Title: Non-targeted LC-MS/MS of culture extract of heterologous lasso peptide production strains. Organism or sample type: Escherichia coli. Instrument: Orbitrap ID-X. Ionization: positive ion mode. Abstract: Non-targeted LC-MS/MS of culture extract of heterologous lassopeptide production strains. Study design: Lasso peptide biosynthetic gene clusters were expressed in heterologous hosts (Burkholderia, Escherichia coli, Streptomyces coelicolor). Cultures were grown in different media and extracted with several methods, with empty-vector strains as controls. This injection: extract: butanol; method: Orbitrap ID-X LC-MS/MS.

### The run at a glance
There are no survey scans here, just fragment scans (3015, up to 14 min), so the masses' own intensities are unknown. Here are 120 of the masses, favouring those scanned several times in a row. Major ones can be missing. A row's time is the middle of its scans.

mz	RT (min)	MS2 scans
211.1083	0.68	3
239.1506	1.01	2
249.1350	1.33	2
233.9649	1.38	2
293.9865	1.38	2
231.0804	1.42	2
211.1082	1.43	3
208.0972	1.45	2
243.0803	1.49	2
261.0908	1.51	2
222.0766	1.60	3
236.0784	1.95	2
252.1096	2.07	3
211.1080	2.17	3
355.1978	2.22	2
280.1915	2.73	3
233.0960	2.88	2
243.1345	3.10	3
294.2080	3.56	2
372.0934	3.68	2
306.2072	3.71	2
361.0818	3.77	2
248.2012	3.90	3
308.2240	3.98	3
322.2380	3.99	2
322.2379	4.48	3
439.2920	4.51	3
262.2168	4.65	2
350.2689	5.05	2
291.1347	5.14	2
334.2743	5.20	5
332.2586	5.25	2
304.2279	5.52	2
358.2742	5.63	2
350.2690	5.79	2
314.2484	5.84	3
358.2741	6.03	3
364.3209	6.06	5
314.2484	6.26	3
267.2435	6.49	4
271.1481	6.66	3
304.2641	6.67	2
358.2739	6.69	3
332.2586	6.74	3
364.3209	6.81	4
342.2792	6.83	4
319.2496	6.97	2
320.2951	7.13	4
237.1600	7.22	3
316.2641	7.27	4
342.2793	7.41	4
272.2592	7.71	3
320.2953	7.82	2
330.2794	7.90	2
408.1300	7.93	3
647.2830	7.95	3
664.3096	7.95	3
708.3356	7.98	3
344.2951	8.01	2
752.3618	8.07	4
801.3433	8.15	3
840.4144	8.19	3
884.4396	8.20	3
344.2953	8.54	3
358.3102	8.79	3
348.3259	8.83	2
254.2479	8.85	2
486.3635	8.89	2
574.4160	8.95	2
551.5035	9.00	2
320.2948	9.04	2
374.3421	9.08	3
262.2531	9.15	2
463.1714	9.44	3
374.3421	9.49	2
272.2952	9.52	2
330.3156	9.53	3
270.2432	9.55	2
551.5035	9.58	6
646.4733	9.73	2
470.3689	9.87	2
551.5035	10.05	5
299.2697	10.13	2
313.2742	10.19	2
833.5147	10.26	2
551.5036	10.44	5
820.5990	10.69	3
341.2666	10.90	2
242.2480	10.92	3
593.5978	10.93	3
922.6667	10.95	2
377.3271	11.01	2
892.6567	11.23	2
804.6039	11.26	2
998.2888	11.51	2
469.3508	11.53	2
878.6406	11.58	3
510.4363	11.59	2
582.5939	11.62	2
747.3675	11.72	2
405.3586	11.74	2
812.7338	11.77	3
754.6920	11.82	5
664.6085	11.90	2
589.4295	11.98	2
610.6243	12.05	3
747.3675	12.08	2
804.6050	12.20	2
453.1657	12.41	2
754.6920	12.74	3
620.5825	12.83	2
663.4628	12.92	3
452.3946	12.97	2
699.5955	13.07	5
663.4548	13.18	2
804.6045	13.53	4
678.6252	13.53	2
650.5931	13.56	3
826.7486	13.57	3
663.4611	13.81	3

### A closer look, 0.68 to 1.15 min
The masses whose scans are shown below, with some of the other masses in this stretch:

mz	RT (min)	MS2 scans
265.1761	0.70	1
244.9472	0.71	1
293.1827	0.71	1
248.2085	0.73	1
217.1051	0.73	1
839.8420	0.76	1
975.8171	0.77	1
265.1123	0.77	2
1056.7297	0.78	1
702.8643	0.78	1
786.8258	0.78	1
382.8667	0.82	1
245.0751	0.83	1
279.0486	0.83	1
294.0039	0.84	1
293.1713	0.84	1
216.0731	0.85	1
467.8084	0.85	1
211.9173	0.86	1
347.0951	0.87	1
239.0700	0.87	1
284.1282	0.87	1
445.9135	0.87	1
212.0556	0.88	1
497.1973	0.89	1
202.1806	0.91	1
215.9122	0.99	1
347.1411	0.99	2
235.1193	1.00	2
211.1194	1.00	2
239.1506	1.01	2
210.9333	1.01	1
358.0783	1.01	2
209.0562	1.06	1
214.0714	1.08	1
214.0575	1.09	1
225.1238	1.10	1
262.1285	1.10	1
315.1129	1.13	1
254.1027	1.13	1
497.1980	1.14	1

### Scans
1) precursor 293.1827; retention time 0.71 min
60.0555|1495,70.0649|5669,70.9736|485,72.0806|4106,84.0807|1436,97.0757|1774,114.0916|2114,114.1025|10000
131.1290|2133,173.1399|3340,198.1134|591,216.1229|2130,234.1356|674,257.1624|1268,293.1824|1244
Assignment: Likely formula C11H24N4O5 ([M+H]+, ion C11H25N4O5+). Confidence 0.96.
Ranked candidates for C11H24N4O5 [M+H]+: NC(N)=NCCCCNCC(=O)C(O)C(O)C(O)CO (in silico) (10%) | NC(N)=NCCCCNC(C=O)C(O)C(O)C(O)CO (in silico) (5%) | NC(N)=NCCCCNCC1(O)OCC(O)C(O)C1O (in silico) (3%) | none of these (82%)
Fragment ions: 293.1824 = C11H25N4O5+ (precursor) | 216.1229 = C10H18NO4+ (CH7N3O lost) | 173.1399 = C7H17N4O+ (C4H8O4 lost) | 131.1290 = C5H15N4+ (C6H10O5 lost) | 114.1025 = C5H12N3+ (C6H13NO5 lost) | 114.0916 = C6H12NO+ (C5H13N3O4 lost) | 97.0757 = C5H9N2+ (C6H16N2O5 lost) | 84.0807 = C5H10N+ | 72.0806 = C4H10N+ | 70.0649 = C4H8N+

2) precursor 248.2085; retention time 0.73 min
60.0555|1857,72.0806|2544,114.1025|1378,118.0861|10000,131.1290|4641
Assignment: Candidate ion formulas, none certain: C10H26N5O2+, score 0.69. Top candidate: [M+H]+ of C10H25N5O2. If C10H26N5O2+: assigned product ions: 131.1290 C5H15N4+, 118.0861 C5H12NO2+, 114.1025 C5H12N3+, 72.0806 C4H10N+. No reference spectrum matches.

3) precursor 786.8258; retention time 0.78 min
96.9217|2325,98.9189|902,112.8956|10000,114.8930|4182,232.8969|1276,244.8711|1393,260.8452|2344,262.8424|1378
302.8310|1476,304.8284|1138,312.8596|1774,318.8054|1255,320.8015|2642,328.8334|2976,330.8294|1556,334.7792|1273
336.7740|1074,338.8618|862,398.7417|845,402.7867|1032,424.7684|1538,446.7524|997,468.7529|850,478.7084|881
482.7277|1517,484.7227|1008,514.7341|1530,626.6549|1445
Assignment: Likely salt cluster ion: C11H7O18F6Na9K+. This scan alone may not settle the call. Confidence 0.89.

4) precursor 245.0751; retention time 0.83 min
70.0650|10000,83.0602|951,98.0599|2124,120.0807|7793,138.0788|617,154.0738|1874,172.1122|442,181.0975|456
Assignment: Candidate ion formulas, none certain: C13H13N2OS+, score 0.64. Top candidate: [M+H]+ of C13H12N2OS. If C13H13N2OS+: fragment formulas: 120.0807 C8H10N+, 98.0599 C5H8NO+, 83.0602 C4H7N2+, 70.0650 C4H8N+. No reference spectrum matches.

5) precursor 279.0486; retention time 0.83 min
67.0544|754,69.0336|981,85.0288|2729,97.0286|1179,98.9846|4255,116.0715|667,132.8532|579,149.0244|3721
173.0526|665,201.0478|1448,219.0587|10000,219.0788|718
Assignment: Mass differences fit C6H12O6 to 98.9846. Fragments with one fitting formula: 97.0286 C5H5O2+, 85.0288 C4H5O2+, 69.0336 C4H5O+, 67.0544 C5H7+. Formula: undetermined. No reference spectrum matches.

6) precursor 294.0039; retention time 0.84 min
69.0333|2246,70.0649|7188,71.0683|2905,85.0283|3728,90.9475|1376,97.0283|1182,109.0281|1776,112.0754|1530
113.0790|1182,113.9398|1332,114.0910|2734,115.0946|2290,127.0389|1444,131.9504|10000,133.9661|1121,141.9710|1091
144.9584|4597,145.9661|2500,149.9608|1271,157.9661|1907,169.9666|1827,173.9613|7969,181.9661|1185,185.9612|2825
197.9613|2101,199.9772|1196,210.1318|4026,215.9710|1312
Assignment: Likely inorganic or metal-containing ion. Confidence 0.65.

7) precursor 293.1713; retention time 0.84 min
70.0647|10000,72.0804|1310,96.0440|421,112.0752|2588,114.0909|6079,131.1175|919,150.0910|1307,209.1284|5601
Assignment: Likely formula C12H24N2O6 ([M+H]+, ion C12H25N2O6+). Confidence 0.98.
Ranked candidates for C12H24N2O6 [M+H]+: CC(=O)NCCCCNCC(=O)C(O)C(O)C(O)CO (in silico) (16%) | none of these (84%)
Fragment ions: 209.1284 = C11H17N2O2+ | 150.0910 = C9H12NO+ | 131.1175 = C6H15N2O+ (C6H10O5 lost) | 114.0909 = C6H12NO+ (C6H13NO5 lost) | 112.0752 = C6H10NO+ (C6H15NO5 lost) | 96.0440 = C5H6NO+ | 72.0804 = C4H10N+ | 70.0647 = C4H8N+

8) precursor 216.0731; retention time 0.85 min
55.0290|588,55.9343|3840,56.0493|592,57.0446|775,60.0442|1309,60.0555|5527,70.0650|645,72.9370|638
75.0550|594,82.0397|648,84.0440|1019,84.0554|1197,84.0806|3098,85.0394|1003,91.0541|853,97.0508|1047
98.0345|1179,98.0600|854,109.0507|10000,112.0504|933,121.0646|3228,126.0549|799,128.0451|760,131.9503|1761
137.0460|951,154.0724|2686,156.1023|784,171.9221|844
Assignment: Likely formula C6H9N5O4 ([M+H]+, ion C6H10N5O4+). Confidence 0.92.
Fragment ions: 154.0724 = C5H8N5O+ (CH2O3 lost) | 137.0460 = C5H5N4O+ (CH5NO3 lost) | 128.0451 = C4H6N3O2+ (C2H4N2O2 lost) | 112.0504 = C4H6N3O+ (C2H4N2O3 lost) | 109.0507 = C4H5N4+ (C2H5NO4 lost) | 98.0345 = C3H4N3O+ (C3H6N2O3 lost) | 85.0394 = C3H5N2O+ (C3H5N3O3 lost) | 84.0554 = C3H6N3+ (C3H4N2O4 lost) | 84.0440 = C4H6NO+ (C2H4N4O3 lost) | 82.0397 = C3H4N3+ (C3H6N2O4 lost) | 75.0550 = C2H7N2O+ (C4H3N3O3 lost) | 70.0650 = C4H8N+ (C2H2N4O4 lost) | 60.0442 = C2H6NO+ (C4H4N4O3 lost) | 57.0446 = C2H5N2+ (C4H5N3O4 lost) | 56.0493 = C3H6N+ (C3H4N4O4 lost) | 55.0290 = C2H3N2+ (C4H7N3O4 lost)

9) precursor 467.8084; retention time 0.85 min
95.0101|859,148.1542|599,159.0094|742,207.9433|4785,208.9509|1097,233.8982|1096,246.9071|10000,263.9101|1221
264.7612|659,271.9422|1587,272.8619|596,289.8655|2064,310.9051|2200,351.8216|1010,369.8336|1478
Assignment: Likely inorganic or metal-containing ion. Confidence 0.80.

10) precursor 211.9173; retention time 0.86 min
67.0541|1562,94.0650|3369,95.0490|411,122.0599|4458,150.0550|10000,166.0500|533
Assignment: Likely iron adduct ion: FeC3H5O5Cl+. This scan alone may not settle the call. Confidence 0.81.

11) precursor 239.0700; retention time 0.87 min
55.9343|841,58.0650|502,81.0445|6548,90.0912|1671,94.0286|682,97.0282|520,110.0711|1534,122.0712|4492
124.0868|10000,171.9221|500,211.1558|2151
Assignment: Fragments with one fitting formula: 124.0868 C6H10N3+, 122.0712 C6H8N3+, 110.0711 C5H8N3+, 94.0286 C5H4NO+, 90.0912 C4H12NO+, 81.0445 C4H5N2+, 58.0650 C3H8N+. Often a marker: 110.0711 (histidine immonium); isomers are possible. Formula: undetermined. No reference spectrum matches.

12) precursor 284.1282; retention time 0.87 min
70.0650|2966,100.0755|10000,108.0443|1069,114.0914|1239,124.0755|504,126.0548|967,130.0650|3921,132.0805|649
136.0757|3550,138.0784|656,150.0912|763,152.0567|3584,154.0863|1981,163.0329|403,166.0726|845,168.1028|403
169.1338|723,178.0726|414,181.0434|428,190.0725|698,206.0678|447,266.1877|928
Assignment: Fragments with one fitting formula: 169.1338 C9H17N2O+, 150.0912 C9H12NO+, 136.0757 C8H10NO+, 132.0805 C9H10N+, 130.0650 C9H8N+, 126.0548 C6H8NO2+, 124.0755 C7H10NO+, 114.0914 C6H12NO+, 108.0443 C6H6NO+, 100.0755 C5H10NO+, 70.0650 C4H8N+. Often a marker: 136.0757 (tyrosine immonium), 130.0650 (indole methylene), 70.0650 (proline immonium); isomers are possible. Formula: undetermined. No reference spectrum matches.

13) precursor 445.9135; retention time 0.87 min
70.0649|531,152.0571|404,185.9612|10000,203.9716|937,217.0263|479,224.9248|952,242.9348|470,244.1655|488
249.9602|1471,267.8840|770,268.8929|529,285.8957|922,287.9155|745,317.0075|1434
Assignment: Likely inorganic or metal-containing ion. Confidence 0.80.

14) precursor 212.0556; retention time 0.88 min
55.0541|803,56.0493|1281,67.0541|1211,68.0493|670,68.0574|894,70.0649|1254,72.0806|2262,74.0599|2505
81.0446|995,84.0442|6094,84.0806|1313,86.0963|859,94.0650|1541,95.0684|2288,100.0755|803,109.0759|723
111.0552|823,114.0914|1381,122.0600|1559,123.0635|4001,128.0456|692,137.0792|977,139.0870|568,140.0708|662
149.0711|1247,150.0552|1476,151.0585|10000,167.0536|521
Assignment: Ion formula C9H10NO5+; adduct and structure open. This scan alone may not settle the call.

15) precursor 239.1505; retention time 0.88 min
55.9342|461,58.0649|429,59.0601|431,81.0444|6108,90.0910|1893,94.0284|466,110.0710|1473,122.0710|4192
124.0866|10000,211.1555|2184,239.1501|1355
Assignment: Likely formula C11H18N4O2 ([M+H]+, ion C11H19N4O2+). Confidence 0.78.
Ranked candidates for C11H18N4O2 [M+H]+: Cc1ncc(CN(C=O)C(C)CCO)c(N)n1 (in silico) (7%) | CCC(CO)N(C=O)Cc1cnc(C)nc1N (in silico) (5%) | none of these (88%)
Fragment ions: 239.1501 = C11H19N4O2+ (precursor) | 211.1555 = C10H19N4O+ (CO lost) | 124.0866 = C6H10N3+ (C5H9NO2 lost) | 122.0710 = C6H8N3+ (C5H11NO2 lost) | 110.0710 = C5H8N3+ (C6H11NO2 lost) | 94.0284 = C5H4NO+ (C6H15N3O lost) | 90.0910 = C4H12NO+ (C7H7N3O lost) | 81.0444 = C4H5N2+ (C7H14N2O2 lost) | 59.0601 = C2H7N2+ (C9H12N2O2 lost) | 58.0649 = C3H8N+ (C8H11N3O2 lost)

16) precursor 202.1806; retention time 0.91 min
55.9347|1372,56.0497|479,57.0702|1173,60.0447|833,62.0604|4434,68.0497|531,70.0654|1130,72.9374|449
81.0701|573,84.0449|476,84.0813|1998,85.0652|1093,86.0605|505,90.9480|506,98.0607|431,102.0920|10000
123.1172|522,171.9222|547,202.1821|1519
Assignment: Tentatively 4-Hydroxy-1-(2-hydroxyethyl)-2,2,6,6-tetramethylpiperidine, CC1(C)CC(O)CC(C)(C)N1CCO (C11H23NO2, [M+H]+). Confidence 0.68.
Ranked candidates for C11H23NO2 [M+H]+: 4-Hydroxy-1-(2-hydroxyethyl)-2,2,6,6-tetramethylpiperidine, CC1(C)CC(O)CC(C)(C)N1CCO (68%) | 1-(2-hydroxyethyl)-2,2,5,5-tetramethylpiperidin-4-ol, CC1(C)CN(CCO)C(C)(C)CC1O (6%) | 1-(2-hydroxyethyl)-2,2,5,6-tetramethylpiperidin-4-ol, CC1C(O)CC(C)(C)N(CCO)C1C (5%) | none of these (21%)
Fragment ions: 202.1821 = C11H24NO2+ (precursor) | 123.1172 = C9H15+ | 102.0920 = C5H12NO+ (C6H12O lost) | 98.0607 = C5H8NO+ | 86.0605 = C4H8NO+ (C7H16O lost) | 85.0652 = C5H9O+ (C6H15NO lost) | 84.0813 = C5H10N+ (C6H14O2 lost) | 84.0449 = C4H6NO+ | 81.0701 = C6H9+ | 70.0654 = C4H8N+ (C7H16O2 lost) | 68.0497 = C4H6N+ | 62.0604 = C2H8NO+ (C9H16O lost) | 60.0447 = C2H6NO+ (C9H18O lost) | 57.0702 = C4H9+ (C7H15NO2 lost) | 56.0497 = C3H6N+ (C8H18O2 lost)

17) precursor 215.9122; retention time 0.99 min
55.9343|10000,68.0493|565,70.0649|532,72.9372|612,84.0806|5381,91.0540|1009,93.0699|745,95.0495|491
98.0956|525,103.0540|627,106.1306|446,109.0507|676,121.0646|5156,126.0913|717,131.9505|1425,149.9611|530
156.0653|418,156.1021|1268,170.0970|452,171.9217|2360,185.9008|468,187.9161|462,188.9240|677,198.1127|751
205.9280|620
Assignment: Likely inorganic or metal-containing ion. Confidence 0.80.

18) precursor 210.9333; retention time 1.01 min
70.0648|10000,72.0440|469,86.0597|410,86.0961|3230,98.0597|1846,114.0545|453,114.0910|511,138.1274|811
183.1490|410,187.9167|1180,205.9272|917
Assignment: Formula: undetermined. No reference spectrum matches.

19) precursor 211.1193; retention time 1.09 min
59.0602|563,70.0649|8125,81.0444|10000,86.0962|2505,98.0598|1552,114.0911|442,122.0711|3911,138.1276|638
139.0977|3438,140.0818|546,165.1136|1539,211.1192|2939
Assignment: Likely formula C9H14N4O2 ([M+H]+, ion C9H15N4O2+). Confidence 0.96.
Ranked candidates for C9H14N4O2 [M+H]+: Cc1ncc(CNC(=O)C(C)O)c(N)n1 (in silico) (9%) | Cc1ncc(CN(C=O)CCO)c(N)n1 (4%) | none of these (87%)
Fragment ions: 211.1192 = C9H15N4O2+ (precursor) | 165.1136 = C8H13N4+ (CH2O2 lost) | 140.0818 = C6H10N3O+ (C3H5NO lost) | 139.0977 = C6H11N4+ (C3H4O2 lost) | 122.0711 = C6H8N3+ (C3H7NO2 lost) | 114.0911 = C6H12NO+ (C3H3N3O lost) | 98.0598 = C5H8NO+ (C4H7N3O lost) | 86.0962 = C5H12N+ (C4H3N3O2 lost) | 81.0444 = C4H5N2+ (C5H10N2O2 lost) | 70.0649 = C4H8N+ (C5H7N3O2 lost) | 59.0602 = C2H7N2+ (C7H8N2O2 lost)

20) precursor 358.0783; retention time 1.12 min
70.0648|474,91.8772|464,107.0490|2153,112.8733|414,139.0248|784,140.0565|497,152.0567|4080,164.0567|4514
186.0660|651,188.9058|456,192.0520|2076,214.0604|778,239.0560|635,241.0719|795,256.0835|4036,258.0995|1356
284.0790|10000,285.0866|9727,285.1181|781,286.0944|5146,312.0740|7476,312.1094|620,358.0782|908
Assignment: Fragments with one fitting formula: 164.0567 C6H6N5O+, 107.0490 C7H7O+. Formula: undetermined. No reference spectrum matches.

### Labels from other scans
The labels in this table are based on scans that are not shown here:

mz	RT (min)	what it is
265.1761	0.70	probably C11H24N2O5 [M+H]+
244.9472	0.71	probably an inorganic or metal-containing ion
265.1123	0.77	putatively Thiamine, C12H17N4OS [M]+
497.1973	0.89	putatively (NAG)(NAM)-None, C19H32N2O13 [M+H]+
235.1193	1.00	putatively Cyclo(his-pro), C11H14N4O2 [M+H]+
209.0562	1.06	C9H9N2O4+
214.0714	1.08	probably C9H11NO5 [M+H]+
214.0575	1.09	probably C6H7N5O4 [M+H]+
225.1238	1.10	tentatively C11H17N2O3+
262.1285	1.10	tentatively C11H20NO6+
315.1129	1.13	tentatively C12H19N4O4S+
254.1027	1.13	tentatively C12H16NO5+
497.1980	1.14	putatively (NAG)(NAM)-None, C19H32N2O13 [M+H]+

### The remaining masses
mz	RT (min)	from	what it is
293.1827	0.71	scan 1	probably C11H24N4O5 [M+H]+
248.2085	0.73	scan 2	no label
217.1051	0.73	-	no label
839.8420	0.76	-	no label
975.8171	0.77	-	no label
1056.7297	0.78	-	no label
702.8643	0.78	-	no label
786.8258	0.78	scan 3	probably a salt cluster ion
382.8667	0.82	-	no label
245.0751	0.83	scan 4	no label
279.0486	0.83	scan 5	no label
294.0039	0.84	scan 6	probably an inorganic or metal-containing ion
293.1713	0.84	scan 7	probably C12H24N2O6 [M+H]+
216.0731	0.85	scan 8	probably C6H9N5O4 [M+H]+
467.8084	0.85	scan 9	probably an inorganic or metal-containing ion
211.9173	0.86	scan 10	probably an iron adduct ion
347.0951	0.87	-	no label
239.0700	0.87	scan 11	no label
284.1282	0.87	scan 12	no label
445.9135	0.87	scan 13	probably an inorganic or metal-containing ion
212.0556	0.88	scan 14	probably C9H10NO5+
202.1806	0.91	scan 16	tentatively 4-Hydroxy-1-(2-hydroxyethyl)-2,2,6,6-tetramethylpiperidine, C11H23NO2 [M+H]+, usually a lab contaminant
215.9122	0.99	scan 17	probably an inorganic or metal-containing ion
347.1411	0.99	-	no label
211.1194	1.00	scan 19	probably C9H14N4O2 [M+H]+
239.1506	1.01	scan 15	probably C11H18N4O2 [M+H]+
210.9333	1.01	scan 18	no label
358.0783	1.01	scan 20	no label